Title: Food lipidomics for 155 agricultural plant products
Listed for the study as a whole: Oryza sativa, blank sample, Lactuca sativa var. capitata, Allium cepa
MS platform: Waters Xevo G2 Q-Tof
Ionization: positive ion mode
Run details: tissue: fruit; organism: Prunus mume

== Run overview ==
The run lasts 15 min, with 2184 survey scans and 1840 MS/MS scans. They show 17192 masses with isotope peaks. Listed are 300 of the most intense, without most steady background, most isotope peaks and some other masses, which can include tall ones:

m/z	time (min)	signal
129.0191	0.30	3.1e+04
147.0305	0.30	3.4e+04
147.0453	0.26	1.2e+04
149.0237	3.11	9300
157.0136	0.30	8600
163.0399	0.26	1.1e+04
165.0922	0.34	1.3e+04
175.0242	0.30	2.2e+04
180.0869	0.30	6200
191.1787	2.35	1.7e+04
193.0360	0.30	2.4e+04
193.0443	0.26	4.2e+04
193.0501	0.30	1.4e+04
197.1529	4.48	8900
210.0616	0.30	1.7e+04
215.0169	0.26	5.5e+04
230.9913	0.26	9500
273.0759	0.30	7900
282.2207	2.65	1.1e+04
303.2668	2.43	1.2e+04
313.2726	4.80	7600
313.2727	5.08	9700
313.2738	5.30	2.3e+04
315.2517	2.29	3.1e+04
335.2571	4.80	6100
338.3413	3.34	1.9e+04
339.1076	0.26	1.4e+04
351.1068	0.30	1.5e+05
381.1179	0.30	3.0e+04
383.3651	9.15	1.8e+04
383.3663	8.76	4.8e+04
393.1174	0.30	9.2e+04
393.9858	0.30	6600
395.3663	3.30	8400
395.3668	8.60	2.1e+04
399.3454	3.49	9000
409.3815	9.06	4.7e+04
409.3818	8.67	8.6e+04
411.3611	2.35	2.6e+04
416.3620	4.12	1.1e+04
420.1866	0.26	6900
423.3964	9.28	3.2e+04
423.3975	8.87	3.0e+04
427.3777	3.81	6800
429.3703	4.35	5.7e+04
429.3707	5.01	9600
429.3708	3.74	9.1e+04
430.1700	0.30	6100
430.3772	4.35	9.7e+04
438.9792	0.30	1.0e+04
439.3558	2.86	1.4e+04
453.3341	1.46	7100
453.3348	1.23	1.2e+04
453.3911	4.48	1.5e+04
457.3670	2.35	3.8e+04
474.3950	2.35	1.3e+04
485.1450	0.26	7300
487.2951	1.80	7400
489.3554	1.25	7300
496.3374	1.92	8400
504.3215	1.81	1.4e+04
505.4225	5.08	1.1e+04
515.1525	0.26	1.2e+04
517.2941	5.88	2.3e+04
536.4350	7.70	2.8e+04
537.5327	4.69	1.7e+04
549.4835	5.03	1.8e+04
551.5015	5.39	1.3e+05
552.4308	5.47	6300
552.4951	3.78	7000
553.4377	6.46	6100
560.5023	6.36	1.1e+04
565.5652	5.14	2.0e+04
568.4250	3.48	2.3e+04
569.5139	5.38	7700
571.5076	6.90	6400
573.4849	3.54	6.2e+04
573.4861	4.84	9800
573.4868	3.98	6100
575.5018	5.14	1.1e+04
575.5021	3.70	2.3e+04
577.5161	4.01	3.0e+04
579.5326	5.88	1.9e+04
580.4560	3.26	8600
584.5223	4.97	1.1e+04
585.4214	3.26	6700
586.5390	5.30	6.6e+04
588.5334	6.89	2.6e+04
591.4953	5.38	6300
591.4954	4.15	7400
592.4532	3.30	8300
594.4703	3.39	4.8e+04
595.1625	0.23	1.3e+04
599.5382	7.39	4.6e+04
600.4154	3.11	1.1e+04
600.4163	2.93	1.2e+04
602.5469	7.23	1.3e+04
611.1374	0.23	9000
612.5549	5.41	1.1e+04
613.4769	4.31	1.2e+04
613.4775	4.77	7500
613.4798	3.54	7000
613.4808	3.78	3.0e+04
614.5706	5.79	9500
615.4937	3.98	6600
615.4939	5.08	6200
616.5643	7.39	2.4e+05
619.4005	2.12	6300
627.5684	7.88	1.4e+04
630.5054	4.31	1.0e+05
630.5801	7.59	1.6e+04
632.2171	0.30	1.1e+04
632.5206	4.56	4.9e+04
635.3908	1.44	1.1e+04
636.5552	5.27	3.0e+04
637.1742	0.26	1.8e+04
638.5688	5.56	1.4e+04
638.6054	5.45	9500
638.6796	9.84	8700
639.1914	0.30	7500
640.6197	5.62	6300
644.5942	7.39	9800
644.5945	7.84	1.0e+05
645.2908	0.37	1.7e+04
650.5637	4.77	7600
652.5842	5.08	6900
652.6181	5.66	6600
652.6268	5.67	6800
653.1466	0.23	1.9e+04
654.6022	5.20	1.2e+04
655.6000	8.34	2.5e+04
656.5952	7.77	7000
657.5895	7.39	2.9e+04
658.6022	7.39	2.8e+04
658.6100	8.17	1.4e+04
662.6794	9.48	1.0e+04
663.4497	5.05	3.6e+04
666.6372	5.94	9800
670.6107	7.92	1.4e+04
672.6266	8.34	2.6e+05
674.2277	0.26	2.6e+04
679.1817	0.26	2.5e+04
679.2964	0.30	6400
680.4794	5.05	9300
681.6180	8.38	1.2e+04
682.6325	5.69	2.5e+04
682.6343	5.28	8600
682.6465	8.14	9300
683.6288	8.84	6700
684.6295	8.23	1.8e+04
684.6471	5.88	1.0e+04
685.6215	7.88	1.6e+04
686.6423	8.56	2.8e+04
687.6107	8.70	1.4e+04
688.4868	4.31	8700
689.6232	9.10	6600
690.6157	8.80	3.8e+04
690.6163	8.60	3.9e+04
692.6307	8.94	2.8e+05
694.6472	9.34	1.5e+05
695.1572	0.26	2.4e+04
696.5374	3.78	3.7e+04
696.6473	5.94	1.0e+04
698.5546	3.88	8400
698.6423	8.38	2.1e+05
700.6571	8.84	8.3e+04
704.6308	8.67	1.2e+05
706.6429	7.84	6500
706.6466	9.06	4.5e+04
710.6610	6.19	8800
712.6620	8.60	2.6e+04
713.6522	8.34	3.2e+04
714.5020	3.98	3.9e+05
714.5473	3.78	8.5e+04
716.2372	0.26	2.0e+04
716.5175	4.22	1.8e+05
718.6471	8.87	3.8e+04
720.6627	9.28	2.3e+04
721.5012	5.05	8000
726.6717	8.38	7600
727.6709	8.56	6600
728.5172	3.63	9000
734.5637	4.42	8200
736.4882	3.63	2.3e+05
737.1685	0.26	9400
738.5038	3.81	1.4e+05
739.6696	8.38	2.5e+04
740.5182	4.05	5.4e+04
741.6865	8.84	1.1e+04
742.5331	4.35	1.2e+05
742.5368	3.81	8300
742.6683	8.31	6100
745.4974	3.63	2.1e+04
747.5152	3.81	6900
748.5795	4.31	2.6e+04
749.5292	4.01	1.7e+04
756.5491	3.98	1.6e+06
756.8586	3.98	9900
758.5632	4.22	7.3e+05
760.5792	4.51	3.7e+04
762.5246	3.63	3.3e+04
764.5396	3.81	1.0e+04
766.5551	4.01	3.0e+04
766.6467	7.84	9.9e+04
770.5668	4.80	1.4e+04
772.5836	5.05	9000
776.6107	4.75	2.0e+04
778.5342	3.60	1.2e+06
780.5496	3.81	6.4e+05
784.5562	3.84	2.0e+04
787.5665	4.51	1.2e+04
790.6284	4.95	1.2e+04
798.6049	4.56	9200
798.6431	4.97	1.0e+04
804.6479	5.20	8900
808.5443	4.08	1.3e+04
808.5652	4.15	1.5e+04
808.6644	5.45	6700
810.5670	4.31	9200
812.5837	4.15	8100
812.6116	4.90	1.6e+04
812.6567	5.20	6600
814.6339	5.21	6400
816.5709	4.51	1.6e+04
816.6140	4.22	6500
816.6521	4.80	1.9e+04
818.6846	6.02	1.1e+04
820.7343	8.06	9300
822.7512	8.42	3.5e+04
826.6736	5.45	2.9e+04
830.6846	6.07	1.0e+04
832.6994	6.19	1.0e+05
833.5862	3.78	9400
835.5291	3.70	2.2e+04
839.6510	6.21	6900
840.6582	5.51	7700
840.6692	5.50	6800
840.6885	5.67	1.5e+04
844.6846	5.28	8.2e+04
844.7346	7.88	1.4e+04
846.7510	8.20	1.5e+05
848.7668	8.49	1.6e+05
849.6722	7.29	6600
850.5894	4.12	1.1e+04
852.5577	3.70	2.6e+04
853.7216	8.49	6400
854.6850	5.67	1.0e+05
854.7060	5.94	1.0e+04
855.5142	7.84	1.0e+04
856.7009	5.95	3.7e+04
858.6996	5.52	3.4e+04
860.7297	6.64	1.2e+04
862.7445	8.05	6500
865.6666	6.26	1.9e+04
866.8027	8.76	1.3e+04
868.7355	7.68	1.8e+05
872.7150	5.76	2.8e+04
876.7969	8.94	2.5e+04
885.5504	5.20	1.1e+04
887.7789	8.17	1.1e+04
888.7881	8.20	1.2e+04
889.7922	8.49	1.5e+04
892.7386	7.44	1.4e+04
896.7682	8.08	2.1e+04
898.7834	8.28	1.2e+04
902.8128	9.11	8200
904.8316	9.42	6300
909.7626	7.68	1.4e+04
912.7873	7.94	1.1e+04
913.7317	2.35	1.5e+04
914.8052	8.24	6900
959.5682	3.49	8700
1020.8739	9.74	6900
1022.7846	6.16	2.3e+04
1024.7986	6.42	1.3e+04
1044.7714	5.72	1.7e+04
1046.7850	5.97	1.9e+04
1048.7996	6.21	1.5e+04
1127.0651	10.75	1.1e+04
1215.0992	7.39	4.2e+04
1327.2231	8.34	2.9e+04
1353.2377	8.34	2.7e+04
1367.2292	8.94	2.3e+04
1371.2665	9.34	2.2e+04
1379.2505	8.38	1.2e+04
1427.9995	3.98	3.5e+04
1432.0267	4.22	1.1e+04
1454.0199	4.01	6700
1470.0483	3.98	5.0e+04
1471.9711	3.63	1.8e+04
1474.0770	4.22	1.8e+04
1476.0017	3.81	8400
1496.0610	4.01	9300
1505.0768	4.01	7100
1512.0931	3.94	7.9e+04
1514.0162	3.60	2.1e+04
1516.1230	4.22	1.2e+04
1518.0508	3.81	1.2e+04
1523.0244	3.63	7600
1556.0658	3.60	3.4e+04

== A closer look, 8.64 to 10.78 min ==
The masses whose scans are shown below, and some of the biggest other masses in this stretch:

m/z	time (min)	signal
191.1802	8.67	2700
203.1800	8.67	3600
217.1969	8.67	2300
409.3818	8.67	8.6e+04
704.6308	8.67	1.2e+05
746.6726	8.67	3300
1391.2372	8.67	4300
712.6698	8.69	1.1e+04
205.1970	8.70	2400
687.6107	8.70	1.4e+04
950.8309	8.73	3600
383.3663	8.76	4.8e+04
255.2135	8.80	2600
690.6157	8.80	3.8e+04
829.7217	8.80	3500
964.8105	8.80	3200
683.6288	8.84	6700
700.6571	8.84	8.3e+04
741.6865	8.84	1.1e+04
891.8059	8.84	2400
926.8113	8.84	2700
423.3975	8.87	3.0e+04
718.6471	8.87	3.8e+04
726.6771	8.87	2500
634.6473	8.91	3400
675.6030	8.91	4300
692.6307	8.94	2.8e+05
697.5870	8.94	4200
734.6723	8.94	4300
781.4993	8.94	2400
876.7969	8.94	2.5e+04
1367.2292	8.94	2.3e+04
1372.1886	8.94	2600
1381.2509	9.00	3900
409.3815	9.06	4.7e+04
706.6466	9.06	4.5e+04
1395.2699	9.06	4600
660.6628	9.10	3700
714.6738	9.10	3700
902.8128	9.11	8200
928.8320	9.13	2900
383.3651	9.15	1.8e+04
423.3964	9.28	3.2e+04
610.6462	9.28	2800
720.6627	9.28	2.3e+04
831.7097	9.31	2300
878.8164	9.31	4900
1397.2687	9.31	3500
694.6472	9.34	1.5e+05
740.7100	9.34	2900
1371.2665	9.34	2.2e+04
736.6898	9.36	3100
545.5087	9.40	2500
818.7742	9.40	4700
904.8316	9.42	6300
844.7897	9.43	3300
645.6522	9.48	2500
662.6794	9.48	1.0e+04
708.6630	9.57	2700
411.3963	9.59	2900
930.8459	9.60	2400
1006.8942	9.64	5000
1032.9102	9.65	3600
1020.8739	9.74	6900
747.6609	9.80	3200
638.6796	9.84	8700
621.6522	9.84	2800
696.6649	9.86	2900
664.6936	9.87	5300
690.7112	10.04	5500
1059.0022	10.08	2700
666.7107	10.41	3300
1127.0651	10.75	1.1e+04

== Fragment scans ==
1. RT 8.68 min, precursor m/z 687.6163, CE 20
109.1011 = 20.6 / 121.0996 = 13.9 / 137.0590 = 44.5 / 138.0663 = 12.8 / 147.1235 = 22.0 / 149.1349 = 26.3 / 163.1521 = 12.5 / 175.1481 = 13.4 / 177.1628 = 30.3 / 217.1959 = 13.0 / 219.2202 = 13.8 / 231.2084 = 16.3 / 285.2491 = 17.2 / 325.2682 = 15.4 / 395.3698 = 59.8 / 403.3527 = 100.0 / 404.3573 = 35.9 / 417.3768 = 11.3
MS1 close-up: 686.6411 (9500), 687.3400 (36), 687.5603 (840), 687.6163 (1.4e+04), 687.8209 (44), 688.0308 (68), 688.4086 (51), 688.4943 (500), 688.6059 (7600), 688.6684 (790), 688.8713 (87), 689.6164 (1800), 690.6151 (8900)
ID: Small ions: 147.1235 C5H15N4O+, 109.1011 C8H13+. No confident formula. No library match.

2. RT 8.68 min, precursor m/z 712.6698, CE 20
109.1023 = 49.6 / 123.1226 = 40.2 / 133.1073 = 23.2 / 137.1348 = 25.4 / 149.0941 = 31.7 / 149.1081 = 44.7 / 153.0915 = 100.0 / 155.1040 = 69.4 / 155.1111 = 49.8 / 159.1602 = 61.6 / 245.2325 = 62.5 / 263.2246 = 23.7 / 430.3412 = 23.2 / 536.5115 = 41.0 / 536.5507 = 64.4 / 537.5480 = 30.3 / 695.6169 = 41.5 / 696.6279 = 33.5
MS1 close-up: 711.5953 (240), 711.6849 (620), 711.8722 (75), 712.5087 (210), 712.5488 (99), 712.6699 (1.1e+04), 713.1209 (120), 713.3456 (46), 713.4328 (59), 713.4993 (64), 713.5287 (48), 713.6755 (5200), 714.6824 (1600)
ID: Small ions: 159.1602 C7H19N4+, 153.0915 C9H13O2+. No confident formula. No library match.

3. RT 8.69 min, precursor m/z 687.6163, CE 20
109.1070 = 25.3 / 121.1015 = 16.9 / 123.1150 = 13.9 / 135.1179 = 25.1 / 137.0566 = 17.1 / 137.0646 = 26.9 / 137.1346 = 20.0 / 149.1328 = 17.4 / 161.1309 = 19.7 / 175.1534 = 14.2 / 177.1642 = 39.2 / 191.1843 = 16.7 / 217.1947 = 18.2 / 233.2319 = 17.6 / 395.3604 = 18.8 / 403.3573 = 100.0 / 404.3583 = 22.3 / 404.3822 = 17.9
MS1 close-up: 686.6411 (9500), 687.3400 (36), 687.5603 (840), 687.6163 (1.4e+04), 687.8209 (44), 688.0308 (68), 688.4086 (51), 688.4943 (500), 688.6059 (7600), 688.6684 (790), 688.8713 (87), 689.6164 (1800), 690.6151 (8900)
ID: Small ions: 149.1328 C11H17+, 121.1015 C9H13+. No confident formula. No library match.

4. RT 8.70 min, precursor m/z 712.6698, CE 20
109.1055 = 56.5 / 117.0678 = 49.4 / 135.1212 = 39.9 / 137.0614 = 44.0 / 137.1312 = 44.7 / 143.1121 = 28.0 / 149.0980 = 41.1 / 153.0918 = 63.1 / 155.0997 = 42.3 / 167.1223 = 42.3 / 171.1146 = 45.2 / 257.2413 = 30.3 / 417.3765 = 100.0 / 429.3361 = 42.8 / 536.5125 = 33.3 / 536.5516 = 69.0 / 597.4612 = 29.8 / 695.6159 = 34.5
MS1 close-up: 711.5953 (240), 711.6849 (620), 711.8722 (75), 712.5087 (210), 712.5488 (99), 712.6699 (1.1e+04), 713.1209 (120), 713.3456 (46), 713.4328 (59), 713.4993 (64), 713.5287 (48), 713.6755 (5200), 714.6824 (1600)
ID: Small ions: 153.0918 C9H13O2+. No confident formula. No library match.

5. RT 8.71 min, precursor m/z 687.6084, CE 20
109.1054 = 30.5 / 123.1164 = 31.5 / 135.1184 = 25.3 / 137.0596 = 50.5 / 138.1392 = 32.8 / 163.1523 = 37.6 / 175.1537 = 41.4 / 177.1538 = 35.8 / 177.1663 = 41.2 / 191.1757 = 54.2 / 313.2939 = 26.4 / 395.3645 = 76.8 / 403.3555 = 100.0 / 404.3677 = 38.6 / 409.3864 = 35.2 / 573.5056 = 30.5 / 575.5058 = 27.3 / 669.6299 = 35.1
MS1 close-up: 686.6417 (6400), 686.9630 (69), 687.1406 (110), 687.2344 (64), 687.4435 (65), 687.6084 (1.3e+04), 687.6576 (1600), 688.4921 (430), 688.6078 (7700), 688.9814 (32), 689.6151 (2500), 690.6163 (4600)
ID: Best ion formula, uncertain: C48H79O2+. Another ion of the same compound would help confirm this. Some main peaks are unassigned, so the spectrum may be mixed.

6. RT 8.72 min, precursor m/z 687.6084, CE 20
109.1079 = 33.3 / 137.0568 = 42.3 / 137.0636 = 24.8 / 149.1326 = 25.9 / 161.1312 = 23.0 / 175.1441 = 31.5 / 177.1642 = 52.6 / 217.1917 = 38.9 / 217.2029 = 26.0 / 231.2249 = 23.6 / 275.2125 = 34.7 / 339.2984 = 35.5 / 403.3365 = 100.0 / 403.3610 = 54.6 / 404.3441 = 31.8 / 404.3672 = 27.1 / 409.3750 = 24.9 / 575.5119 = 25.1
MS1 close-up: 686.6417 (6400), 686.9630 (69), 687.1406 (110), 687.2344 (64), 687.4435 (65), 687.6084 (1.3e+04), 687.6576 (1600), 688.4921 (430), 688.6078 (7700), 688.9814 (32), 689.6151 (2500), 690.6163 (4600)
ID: Best ion formula, uncertain: C48H79O2+. Another ion of the same compound would help confirm this. Some main peaks are unassigned, so the spectrum may be mixed.

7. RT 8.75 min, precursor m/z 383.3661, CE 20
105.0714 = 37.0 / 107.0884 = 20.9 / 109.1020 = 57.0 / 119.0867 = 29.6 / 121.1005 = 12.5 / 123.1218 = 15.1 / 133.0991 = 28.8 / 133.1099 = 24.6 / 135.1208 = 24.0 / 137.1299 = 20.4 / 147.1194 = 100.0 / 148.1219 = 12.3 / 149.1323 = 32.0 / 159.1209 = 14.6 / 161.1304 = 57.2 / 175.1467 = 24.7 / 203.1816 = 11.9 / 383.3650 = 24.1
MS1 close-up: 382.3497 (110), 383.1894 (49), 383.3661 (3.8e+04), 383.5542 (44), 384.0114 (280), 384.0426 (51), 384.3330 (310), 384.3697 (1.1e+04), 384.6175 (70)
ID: Best ion formula, uncertain: C28H47+. This scan alone may not settle the call. Some main peaks are unassigned, so the spectrum may be mixed.

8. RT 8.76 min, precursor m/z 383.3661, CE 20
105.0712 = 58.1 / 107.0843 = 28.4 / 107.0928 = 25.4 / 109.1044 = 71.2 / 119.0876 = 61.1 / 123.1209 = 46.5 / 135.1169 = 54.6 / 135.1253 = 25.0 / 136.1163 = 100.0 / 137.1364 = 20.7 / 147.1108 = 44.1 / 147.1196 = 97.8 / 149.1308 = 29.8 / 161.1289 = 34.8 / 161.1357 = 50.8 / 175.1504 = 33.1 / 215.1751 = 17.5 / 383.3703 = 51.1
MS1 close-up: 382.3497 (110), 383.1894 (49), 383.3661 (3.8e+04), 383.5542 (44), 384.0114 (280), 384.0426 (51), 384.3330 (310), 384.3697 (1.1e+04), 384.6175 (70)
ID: Small ions: 135.1169 C10H15+. No confident formula. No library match.

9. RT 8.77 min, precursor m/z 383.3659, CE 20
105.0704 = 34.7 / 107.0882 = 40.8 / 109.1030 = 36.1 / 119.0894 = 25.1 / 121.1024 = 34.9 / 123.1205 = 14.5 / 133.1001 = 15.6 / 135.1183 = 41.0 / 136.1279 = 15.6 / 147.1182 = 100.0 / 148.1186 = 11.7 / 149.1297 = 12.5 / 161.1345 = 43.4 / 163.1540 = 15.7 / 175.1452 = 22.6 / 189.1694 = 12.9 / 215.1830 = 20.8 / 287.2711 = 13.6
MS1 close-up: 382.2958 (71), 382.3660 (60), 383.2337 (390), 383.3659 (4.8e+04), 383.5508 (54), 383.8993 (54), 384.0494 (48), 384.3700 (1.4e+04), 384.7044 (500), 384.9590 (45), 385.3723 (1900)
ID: Best ion formula, uncertain: C28H47+. This scan alone may not settle the call. Some main peaks are unassigned, so the spectrum may be mixed.

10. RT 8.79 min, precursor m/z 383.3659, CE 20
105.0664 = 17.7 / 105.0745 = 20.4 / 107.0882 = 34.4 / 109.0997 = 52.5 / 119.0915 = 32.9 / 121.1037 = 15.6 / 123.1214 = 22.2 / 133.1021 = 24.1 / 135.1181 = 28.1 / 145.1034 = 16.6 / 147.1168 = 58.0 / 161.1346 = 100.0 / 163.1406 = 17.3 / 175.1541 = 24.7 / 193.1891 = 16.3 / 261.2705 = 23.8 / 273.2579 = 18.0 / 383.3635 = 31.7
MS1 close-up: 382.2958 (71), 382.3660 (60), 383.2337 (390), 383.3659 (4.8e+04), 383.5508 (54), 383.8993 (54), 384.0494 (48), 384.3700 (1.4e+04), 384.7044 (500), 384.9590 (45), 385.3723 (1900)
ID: Best ion formula, uncertain: C28H47+. This scan alone may not settle the call. Some main peaks are unassigned, so the spectrum may be mixed.

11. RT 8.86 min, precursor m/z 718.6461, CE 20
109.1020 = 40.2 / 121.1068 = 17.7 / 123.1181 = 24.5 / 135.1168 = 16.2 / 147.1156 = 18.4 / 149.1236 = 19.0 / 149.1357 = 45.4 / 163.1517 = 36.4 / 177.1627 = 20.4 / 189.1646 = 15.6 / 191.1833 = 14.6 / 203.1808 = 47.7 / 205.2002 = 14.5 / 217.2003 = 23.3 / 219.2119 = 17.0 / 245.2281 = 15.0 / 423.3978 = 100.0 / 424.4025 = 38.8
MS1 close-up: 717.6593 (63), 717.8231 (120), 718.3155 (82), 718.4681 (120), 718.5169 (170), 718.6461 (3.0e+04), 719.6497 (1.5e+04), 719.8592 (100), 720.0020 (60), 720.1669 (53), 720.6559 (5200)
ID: Best ion formula, uncertain: C49H84NO2+. This scan alone may not settle the call.

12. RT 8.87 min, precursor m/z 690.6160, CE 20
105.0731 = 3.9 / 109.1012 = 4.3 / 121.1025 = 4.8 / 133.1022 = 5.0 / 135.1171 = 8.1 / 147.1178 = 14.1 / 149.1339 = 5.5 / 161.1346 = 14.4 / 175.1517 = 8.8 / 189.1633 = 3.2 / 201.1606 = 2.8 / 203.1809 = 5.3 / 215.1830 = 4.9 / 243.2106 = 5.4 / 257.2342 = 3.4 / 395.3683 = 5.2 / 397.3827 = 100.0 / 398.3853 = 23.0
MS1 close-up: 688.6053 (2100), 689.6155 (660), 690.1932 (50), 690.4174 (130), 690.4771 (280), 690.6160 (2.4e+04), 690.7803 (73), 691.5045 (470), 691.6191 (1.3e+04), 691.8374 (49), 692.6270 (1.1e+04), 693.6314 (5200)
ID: [M+NH4]+ of C47H76O2; a weak lead is SE 29:1/18:4, CCC=CCC=CCC=CCC=CCCCCC(=O)OC1CCC2(C)C(=CCC3C2CCC2(C)C(C(C)CCC(CC)C(C)C)CCC32)C1 or something close to it. This scan alone may not settle the call.
Structure candidates for C47H76O2 [M+NH4]+, most likely first:
- SE 29:1/18:4, CCC=CCC=CCC=CCC=CCCCCC(=O)OC1CCC2(C)C(=CCC3C2CCC2(C)C(C(C)CCC(CC)C(C)C)CCC32)C1, p=31%
- CCC=CCC=CCC=CCC=CCCCCCC(=O)OC1CCC2(C)C(=CCC3C2CCC2(C)C(C(C)CCC(C)C(C)C)CCC32)C1, p=13%
- CCC=CCC=CCC=CCCCCCCCCC(=O)OC1CCC2(C)C(=CCC3C2CCC2(C)C(C(C)C=CC(C)C(C)C)CCC32)C1, p=8%
- not listed, p=48%

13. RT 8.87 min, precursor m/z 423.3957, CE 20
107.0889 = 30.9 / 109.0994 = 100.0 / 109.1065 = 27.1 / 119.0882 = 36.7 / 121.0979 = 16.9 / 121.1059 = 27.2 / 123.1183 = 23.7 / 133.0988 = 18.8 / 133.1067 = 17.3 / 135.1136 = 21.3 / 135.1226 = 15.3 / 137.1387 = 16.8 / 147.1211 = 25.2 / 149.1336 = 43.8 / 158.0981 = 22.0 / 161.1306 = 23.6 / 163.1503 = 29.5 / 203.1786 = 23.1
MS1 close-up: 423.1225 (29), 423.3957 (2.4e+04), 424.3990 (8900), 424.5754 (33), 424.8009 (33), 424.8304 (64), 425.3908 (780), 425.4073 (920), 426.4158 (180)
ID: Comes out with scan 11, which has this ion among its fragments, so it may be a piece broken off in the ion source. From this scan alone: Best ion formula, uncertain: C31H51+. May be an in-source fragment. Some main peaks are unassigned, so the spectrum may be mixed.

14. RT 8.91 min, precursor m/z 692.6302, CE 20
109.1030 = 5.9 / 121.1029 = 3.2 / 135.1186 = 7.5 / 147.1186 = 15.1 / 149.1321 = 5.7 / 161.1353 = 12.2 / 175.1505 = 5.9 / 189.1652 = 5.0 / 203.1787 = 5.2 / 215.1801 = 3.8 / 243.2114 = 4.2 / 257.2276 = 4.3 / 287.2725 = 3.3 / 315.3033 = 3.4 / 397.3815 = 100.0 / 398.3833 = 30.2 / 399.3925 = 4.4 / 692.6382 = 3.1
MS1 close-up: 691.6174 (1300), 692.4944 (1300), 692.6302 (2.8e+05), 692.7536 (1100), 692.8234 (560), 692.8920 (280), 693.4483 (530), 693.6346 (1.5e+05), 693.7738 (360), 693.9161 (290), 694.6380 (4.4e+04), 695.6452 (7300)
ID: Ion formula C47H82NO2+; adduct and structure open. Class: Steroids and steroid derivatives. This scan alone may not settle the call.

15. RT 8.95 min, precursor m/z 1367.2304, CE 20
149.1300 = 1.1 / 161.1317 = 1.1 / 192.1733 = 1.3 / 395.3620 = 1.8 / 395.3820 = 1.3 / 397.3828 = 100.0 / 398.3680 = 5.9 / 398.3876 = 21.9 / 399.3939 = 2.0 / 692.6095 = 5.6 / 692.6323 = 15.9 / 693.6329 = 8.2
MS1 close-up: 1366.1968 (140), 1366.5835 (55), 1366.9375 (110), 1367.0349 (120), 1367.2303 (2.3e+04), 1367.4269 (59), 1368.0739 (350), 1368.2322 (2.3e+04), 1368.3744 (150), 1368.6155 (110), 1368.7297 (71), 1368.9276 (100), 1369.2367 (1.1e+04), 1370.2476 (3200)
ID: Appears at about the same time as scan 14, and together they fit one molecule, C47H78O2, as [M+NH4]+ there and [2M+NH4]+ here. [2M+NH4]+ of C47H78O2; a weak lead is CCCCCC=CCC=CCC=CCCCCC(=O)OC1CCC2(C)C(=CCC3C2CCC2(C)C(C(C)CCC(CC)C(C)C)CCC32)C1 or something close to it. Class: Steroids and steroid derivatives. Another ion of the same compound would help confirm this.

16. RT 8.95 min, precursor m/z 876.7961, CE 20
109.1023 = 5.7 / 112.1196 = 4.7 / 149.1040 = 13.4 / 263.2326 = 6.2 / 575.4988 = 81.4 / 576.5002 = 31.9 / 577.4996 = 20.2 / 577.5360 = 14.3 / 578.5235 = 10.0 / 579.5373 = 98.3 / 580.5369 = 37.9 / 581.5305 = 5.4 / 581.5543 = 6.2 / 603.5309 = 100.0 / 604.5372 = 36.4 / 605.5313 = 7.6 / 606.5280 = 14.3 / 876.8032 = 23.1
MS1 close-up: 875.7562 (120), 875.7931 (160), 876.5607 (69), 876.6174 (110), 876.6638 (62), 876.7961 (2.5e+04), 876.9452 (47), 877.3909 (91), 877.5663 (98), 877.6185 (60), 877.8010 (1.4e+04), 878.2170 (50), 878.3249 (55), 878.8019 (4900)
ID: Ion formula C55H106NO6+; adduct and structure open. This scan alone may not settle the call.

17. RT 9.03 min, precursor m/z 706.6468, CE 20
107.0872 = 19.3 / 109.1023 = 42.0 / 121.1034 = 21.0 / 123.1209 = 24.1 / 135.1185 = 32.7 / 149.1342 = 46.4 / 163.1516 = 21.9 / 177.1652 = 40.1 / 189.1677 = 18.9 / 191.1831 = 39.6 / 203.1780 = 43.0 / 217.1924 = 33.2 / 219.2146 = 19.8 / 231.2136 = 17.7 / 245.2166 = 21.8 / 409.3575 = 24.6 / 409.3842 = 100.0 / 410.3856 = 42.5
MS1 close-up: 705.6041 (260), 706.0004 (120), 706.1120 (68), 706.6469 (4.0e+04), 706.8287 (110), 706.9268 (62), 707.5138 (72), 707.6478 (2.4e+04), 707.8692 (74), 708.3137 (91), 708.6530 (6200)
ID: Best ion formula, uncertain: C48H84NO2+. This scan alone may not settle the call. Some main peaks are unassigned, so the spectrum may be mixed.

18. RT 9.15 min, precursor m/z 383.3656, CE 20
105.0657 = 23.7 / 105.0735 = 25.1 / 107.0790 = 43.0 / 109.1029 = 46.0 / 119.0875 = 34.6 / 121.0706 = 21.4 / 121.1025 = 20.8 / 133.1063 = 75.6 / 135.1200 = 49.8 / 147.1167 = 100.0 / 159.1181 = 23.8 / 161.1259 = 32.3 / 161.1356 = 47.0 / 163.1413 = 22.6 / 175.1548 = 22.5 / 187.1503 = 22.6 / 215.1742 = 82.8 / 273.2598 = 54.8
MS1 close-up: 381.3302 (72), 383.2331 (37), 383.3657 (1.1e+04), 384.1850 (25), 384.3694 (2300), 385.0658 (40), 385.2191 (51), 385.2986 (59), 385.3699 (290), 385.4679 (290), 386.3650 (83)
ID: Best ion formula, uncertain: C28H47+. Some main peaks are unassigned, so the spectrum may be mixed.

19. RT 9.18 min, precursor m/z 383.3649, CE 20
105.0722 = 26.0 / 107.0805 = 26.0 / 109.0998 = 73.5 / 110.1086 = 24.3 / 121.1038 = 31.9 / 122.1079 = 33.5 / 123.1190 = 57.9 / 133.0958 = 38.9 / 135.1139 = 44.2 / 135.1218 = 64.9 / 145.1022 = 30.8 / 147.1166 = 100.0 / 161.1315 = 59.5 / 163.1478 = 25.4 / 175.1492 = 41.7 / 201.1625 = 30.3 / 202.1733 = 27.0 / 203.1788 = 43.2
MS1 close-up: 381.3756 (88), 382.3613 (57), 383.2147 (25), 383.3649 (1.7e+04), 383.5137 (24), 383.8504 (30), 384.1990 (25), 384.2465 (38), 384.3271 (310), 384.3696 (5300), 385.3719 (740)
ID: Best ion formula, uncertain: C28H47+. This scan alone may not settle the call. Some main peaks are unassigned, so the spectrum may be mixed.

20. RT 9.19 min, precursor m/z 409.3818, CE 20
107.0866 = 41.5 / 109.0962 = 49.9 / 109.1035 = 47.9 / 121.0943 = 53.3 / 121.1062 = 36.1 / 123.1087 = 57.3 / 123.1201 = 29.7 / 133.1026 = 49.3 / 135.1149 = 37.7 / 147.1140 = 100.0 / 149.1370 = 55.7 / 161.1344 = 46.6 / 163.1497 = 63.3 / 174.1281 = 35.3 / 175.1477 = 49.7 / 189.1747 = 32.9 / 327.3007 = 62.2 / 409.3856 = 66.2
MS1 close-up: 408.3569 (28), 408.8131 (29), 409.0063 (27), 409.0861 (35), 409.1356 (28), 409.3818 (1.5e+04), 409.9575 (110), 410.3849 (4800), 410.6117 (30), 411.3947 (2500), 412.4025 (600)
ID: Small ions: 174.1281 C12H16N+. No confident formula. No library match.

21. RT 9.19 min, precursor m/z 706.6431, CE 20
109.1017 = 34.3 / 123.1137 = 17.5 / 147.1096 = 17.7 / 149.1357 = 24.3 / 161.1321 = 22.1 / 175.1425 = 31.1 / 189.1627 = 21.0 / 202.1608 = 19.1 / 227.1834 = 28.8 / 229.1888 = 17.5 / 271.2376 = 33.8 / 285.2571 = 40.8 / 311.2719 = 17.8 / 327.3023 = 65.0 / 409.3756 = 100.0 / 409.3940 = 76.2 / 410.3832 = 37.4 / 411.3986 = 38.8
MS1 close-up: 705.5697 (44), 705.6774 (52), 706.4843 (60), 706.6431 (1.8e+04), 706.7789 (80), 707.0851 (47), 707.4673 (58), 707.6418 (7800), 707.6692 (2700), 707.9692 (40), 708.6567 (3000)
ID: Best ion formula, uncertain: C48H84NO2+.

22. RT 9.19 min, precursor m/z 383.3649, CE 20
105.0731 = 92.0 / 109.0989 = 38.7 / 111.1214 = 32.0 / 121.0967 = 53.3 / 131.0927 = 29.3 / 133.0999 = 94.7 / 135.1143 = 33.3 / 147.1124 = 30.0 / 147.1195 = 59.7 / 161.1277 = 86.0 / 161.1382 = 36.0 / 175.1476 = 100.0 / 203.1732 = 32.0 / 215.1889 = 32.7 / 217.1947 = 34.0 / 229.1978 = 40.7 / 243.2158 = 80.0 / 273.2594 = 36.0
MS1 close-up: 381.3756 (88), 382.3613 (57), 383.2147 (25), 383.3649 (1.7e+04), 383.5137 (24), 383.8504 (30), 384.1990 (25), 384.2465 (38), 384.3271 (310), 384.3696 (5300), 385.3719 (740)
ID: Small ions: 147.1124 C6H15N2O2+, 121.0967 C4H13N2O2+. No confident formula. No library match.

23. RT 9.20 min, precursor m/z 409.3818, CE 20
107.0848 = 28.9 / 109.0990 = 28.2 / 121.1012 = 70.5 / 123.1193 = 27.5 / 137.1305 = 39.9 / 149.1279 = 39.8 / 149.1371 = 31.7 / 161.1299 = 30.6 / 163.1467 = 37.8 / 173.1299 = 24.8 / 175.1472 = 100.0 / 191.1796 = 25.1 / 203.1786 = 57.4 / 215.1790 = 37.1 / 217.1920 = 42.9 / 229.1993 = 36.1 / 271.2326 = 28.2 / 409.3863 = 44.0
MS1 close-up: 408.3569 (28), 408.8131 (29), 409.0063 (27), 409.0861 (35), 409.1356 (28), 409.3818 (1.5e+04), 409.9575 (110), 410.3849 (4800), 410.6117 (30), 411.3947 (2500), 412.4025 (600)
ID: Ion formula C30H49+; adduct and structure open. Some main peaks are unassigned, so the spectrum may be mixed.

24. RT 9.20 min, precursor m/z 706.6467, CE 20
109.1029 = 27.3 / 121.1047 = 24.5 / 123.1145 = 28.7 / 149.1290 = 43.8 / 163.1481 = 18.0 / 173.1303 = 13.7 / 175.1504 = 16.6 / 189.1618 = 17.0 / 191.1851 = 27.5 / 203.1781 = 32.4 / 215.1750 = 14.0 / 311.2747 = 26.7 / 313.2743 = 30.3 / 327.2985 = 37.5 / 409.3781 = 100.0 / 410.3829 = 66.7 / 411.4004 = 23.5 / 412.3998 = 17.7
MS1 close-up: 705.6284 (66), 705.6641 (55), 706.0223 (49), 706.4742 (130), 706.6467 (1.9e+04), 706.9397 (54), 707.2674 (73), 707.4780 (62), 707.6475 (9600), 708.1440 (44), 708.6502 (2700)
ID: Fragments: 411.4004 C30H51+, 311.2747 C23H35+, 163.1481 C12H19+. Ion C48H84NO2+, likely [M+NH4]+ of C48H80O2; structure open. Some main peaks are unassigned, so the spectrum may be mixed.

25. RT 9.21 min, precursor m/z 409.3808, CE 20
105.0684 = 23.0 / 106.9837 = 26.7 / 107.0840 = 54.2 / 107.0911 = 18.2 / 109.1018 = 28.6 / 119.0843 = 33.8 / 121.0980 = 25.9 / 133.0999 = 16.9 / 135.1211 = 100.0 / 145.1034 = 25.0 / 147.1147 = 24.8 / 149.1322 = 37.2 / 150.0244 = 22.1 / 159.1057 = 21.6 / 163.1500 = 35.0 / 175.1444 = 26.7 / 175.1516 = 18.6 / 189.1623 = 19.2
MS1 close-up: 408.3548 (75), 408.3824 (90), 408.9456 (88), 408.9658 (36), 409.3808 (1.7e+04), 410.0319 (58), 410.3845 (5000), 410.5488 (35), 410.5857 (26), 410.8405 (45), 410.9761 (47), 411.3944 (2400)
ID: Ion formula C30H49+; adduct and structure open. This scan alone may not settle the call. Some main peaks are unassigned, so the spectrum may be mixed.

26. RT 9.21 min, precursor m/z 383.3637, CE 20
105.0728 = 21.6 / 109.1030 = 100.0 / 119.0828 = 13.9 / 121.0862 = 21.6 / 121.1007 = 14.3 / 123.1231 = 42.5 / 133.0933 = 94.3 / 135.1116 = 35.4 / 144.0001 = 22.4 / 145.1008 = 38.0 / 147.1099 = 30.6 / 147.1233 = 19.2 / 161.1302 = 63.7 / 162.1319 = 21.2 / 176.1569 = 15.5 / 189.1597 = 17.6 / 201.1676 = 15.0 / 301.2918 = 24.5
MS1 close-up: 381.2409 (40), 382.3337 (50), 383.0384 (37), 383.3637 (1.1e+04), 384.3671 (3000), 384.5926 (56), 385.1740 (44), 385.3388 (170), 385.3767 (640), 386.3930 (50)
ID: Best ion formula, uncertain: C28H47+. This scan alone may not settle the call. Some main peaks are unassigned, so the spectrum may be mixed.

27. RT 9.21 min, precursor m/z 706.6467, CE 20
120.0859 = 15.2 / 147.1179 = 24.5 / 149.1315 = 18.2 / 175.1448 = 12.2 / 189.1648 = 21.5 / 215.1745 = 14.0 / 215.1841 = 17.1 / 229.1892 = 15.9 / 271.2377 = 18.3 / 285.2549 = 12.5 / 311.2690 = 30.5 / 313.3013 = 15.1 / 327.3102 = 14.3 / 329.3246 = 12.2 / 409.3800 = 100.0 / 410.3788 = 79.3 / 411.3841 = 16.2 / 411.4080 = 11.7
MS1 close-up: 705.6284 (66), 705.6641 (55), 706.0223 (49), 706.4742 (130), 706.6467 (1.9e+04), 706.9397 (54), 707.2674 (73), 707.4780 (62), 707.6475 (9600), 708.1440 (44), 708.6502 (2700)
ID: Best ion formula, uncertain: C48H84NO2+. This scan alone may not settle the call.

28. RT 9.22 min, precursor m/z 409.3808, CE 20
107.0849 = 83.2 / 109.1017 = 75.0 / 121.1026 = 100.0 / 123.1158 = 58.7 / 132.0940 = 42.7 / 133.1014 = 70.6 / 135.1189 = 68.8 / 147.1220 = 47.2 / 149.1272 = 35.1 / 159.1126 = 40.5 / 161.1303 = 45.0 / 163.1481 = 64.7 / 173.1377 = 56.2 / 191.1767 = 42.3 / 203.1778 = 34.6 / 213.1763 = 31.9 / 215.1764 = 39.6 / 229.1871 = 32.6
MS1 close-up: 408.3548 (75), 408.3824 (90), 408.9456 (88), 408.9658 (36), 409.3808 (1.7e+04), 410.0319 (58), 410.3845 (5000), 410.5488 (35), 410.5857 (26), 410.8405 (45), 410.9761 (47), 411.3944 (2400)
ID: Ion formula C30H49+; adduct and structure open. Some main peaks are unassigned, so the spectrum may be mixed.

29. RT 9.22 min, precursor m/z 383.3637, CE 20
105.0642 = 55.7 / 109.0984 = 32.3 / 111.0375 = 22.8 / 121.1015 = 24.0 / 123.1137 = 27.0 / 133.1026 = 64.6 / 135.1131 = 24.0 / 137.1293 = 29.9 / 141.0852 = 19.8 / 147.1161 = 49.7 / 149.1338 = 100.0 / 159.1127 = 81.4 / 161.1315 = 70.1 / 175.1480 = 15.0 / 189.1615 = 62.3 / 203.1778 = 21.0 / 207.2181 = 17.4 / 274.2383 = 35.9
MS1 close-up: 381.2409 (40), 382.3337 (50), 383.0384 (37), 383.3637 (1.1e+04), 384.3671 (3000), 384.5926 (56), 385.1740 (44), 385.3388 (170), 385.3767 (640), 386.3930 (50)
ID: Best ion formula, uncertain: C28H47+. This scan alone may not settle the call. Some main peaks are unassigned, so the spectrum may be mixed.

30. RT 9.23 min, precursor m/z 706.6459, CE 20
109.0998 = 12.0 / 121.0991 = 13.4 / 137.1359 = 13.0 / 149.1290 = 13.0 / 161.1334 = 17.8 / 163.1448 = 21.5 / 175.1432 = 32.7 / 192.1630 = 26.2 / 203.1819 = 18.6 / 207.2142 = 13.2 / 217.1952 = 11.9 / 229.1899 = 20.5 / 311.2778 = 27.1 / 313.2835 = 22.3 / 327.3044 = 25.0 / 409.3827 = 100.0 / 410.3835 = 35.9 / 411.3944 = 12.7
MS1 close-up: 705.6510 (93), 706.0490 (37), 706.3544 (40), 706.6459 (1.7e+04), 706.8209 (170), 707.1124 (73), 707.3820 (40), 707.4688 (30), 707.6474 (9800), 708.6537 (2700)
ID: Best ion formula, uncertain: C48H84NO2+. This scan alone may not settle the call. Some main peaks are unassigned, so the spectrum may be mixed.

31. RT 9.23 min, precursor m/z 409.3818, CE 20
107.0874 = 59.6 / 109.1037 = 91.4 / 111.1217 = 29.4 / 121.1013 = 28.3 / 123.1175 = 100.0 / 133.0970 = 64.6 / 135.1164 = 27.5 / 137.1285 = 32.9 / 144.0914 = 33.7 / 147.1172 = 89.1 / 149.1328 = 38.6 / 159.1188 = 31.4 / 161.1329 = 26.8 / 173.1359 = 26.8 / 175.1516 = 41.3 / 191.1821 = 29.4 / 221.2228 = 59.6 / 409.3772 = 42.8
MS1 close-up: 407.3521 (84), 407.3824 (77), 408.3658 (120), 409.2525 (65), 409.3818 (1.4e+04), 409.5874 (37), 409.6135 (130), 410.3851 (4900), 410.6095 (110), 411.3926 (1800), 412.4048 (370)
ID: Comes out with scan 30, which has this ion among its fragments, so it may be a piece formed before the scan. Without that clue: Peaks explained: 161.1329 C12H17+, 149.1328 C11H17+, 147.1172 C11H15+, 135.1164 C10H15+, 123.1175 C9H15+, 121.1013 C9H13+. Best ion formula, uncertain: C30H49+. Some main peaks are unassigned, so the spectrum may be mixed.

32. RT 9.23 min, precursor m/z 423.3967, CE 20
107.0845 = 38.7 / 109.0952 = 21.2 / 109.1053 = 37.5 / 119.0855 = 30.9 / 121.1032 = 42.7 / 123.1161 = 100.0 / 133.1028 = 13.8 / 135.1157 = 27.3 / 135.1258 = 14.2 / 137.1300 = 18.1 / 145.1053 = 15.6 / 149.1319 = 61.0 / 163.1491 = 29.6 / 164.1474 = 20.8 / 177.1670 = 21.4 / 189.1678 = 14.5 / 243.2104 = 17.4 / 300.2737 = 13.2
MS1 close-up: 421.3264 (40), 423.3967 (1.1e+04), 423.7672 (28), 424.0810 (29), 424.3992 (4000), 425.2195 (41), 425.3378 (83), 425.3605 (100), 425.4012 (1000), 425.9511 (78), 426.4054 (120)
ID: Best ion formula, uncertain: C31H51+.

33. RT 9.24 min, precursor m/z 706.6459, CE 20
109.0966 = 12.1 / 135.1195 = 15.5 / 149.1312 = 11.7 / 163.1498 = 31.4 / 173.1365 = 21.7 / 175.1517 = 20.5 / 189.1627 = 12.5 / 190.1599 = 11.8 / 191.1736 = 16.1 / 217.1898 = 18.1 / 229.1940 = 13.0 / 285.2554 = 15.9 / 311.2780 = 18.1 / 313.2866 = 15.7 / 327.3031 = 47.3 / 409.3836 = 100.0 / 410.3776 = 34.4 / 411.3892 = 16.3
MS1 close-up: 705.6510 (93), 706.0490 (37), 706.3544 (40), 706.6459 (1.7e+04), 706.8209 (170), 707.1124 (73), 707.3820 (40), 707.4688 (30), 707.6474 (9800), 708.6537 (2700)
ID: Best ion formula, uncertain: C48H84NO2+. This scan alone may not settle the call.

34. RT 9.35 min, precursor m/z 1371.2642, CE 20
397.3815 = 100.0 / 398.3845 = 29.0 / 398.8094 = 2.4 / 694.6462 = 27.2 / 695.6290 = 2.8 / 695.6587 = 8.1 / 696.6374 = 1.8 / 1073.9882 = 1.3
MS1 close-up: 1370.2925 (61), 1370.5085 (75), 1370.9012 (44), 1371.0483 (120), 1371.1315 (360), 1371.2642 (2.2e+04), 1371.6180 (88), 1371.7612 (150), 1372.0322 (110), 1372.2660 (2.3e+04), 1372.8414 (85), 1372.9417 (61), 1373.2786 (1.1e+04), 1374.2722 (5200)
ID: [2M+NH4]+ of C47H80O2; probably SE 29:1/18:2, CCCCCC=CCC=CCCCCCCCC(=O)OC1CCC2(C)C(=CCC3C2CCC2(C)C(C(C)CCC(CC)C(C)C)CCC32)C1 or a near isomer. Class: Steroids and steroid derivatives. Another ion of the same compound would help confirm this.

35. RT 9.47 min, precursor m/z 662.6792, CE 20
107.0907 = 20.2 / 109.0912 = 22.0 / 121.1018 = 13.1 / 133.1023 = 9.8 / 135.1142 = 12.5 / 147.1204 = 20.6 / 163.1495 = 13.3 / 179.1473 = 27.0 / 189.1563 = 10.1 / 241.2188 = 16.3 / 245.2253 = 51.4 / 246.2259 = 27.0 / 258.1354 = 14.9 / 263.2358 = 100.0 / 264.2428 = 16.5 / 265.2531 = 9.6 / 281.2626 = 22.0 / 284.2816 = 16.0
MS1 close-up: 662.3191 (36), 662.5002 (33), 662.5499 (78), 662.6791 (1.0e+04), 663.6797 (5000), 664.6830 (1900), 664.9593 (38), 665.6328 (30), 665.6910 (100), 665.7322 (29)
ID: Small ions: 121.1018 C9H13+. Tentative formulas, best first: C44H88NO2+ 0.39. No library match.

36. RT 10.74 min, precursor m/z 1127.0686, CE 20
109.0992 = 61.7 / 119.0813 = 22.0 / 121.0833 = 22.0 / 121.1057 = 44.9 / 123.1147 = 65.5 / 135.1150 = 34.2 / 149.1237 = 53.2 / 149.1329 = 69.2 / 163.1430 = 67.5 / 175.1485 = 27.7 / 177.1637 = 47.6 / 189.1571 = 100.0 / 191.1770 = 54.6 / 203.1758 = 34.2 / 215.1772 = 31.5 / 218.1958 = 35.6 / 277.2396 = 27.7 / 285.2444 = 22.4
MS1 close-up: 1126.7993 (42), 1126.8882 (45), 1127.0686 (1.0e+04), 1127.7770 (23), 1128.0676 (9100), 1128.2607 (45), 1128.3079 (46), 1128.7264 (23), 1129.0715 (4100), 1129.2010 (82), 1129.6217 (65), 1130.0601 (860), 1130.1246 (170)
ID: Small ions: 149.1329 C11H17+, 119.0813 C4H11N2O2+. No confident formula. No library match.

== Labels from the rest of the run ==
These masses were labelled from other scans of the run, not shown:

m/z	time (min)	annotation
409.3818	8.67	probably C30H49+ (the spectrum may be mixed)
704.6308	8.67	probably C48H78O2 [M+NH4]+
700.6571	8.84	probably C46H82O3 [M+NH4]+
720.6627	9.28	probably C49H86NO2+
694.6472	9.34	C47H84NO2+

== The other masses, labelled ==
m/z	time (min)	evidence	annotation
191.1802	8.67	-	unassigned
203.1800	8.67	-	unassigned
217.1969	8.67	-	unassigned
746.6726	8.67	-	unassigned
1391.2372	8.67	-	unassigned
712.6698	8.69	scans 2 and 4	unassigned
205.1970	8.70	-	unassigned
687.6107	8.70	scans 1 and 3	unassigned
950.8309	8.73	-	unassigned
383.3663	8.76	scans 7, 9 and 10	tentatively C28H47+ (the spectrum may be mixed)
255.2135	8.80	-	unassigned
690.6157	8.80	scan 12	tentatively SE 29:1/18:4 or an isomer, C47H76O2 [M+NH4]+
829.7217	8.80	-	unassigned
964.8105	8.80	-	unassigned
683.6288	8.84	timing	probably [M+H]+ of the molecule that gives 700.6571 (C46H82O3)
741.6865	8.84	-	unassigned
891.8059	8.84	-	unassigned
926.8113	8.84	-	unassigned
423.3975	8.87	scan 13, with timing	C31H51+, probably an in-source fragment of the molecule that gives 718.6471 (tentatively C49H84NO2+)
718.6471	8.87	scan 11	tentatively C49H84NO2+
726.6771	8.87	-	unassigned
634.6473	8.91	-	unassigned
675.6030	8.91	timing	probably [M+H]+ of the molecule that gives 1367.2292 (C47H78O2)
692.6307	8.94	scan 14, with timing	probably [M+NH4]+ of the molecule that gives 1367.2292 (C47H78O2)
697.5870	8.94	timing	probably [M+Na]+ of the molecule that gives 1367.2292 (C47H78O2)
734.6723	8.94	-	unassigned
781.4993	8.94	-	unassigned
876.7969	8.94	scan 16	probably C55H106NO6+
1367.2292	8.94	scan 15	tentatively CCCCCC=CCC=CCC=CCCCCC(=O)OC1CCC2(C)C(=CCC3C2CCC2(C)C(C(C)CCC(CC)C(C)C)CCC32)C1 or an isomer, C47H78O2 [2M+NH4]+
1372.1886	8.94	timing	probably [2M+Na]+ of the molecule that gives 1367.2292 (C47H78O2)
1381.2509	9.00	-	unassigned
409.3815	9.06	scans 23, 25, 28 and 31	probably C30H49+ (the spectrum may be mixed)
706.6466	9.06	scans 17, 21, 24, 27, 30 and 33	probably C48H80O2 [M+NH4]+ (the spectrum may be mixed)
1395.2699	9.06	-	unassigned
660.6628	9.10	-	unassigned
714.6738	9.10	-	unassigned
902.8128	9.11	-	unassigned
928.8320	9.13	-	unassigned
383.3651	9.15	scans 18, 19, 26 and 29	tentatively C28H47+ (the spectrum may be mixed)
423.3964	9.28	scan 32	tentatively C31H51+
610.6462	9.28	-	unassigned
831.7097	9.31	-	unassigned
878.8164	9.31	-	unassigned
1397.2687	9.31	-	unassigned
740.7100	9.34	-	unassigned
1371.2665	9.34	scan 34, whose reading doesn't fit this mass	unassigned
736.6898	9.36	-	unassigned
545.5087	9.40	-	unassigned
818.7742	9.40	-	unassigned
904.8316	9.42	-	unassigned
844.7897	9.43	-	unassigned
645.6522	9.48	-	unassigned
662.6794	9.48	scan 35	unassigned
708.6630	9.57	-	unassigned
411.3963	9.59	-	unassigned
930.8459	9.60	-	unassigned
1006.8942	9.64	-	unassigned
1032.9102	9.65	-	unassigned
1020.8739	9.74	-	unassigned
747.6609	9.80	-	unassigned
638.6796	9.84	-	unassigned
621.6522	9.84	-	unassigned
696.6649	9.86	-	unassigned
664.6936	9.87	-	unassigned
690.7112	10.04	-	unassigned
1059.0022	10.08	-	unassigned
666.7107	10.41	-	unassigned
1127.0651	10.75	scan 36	unassigned

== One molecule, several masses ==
- At 8.84 min, 2 masses probably come from one molecule, C46H82O3: 700.6571 [M+NH4]+ and 683.6288 [M+H]+.
- At 8.94 min, 5 masses probably come from one molecule, tentatively CCCCCC=CCC=CCC=CCCCCC(=O)OC1CCC2(C)C(=CCC3C2CCC2(C)C(C(C)CCC(CC)C(C)C)CCC32)C1 or an isomer (C47H78O2): 1367.2292 [2M+NH4]+, 675.6030 [M+H]+, 697.5870 [M+Na]+, 692.6307 [M+NH4]+ and 1372.1886 [2M+Na]+.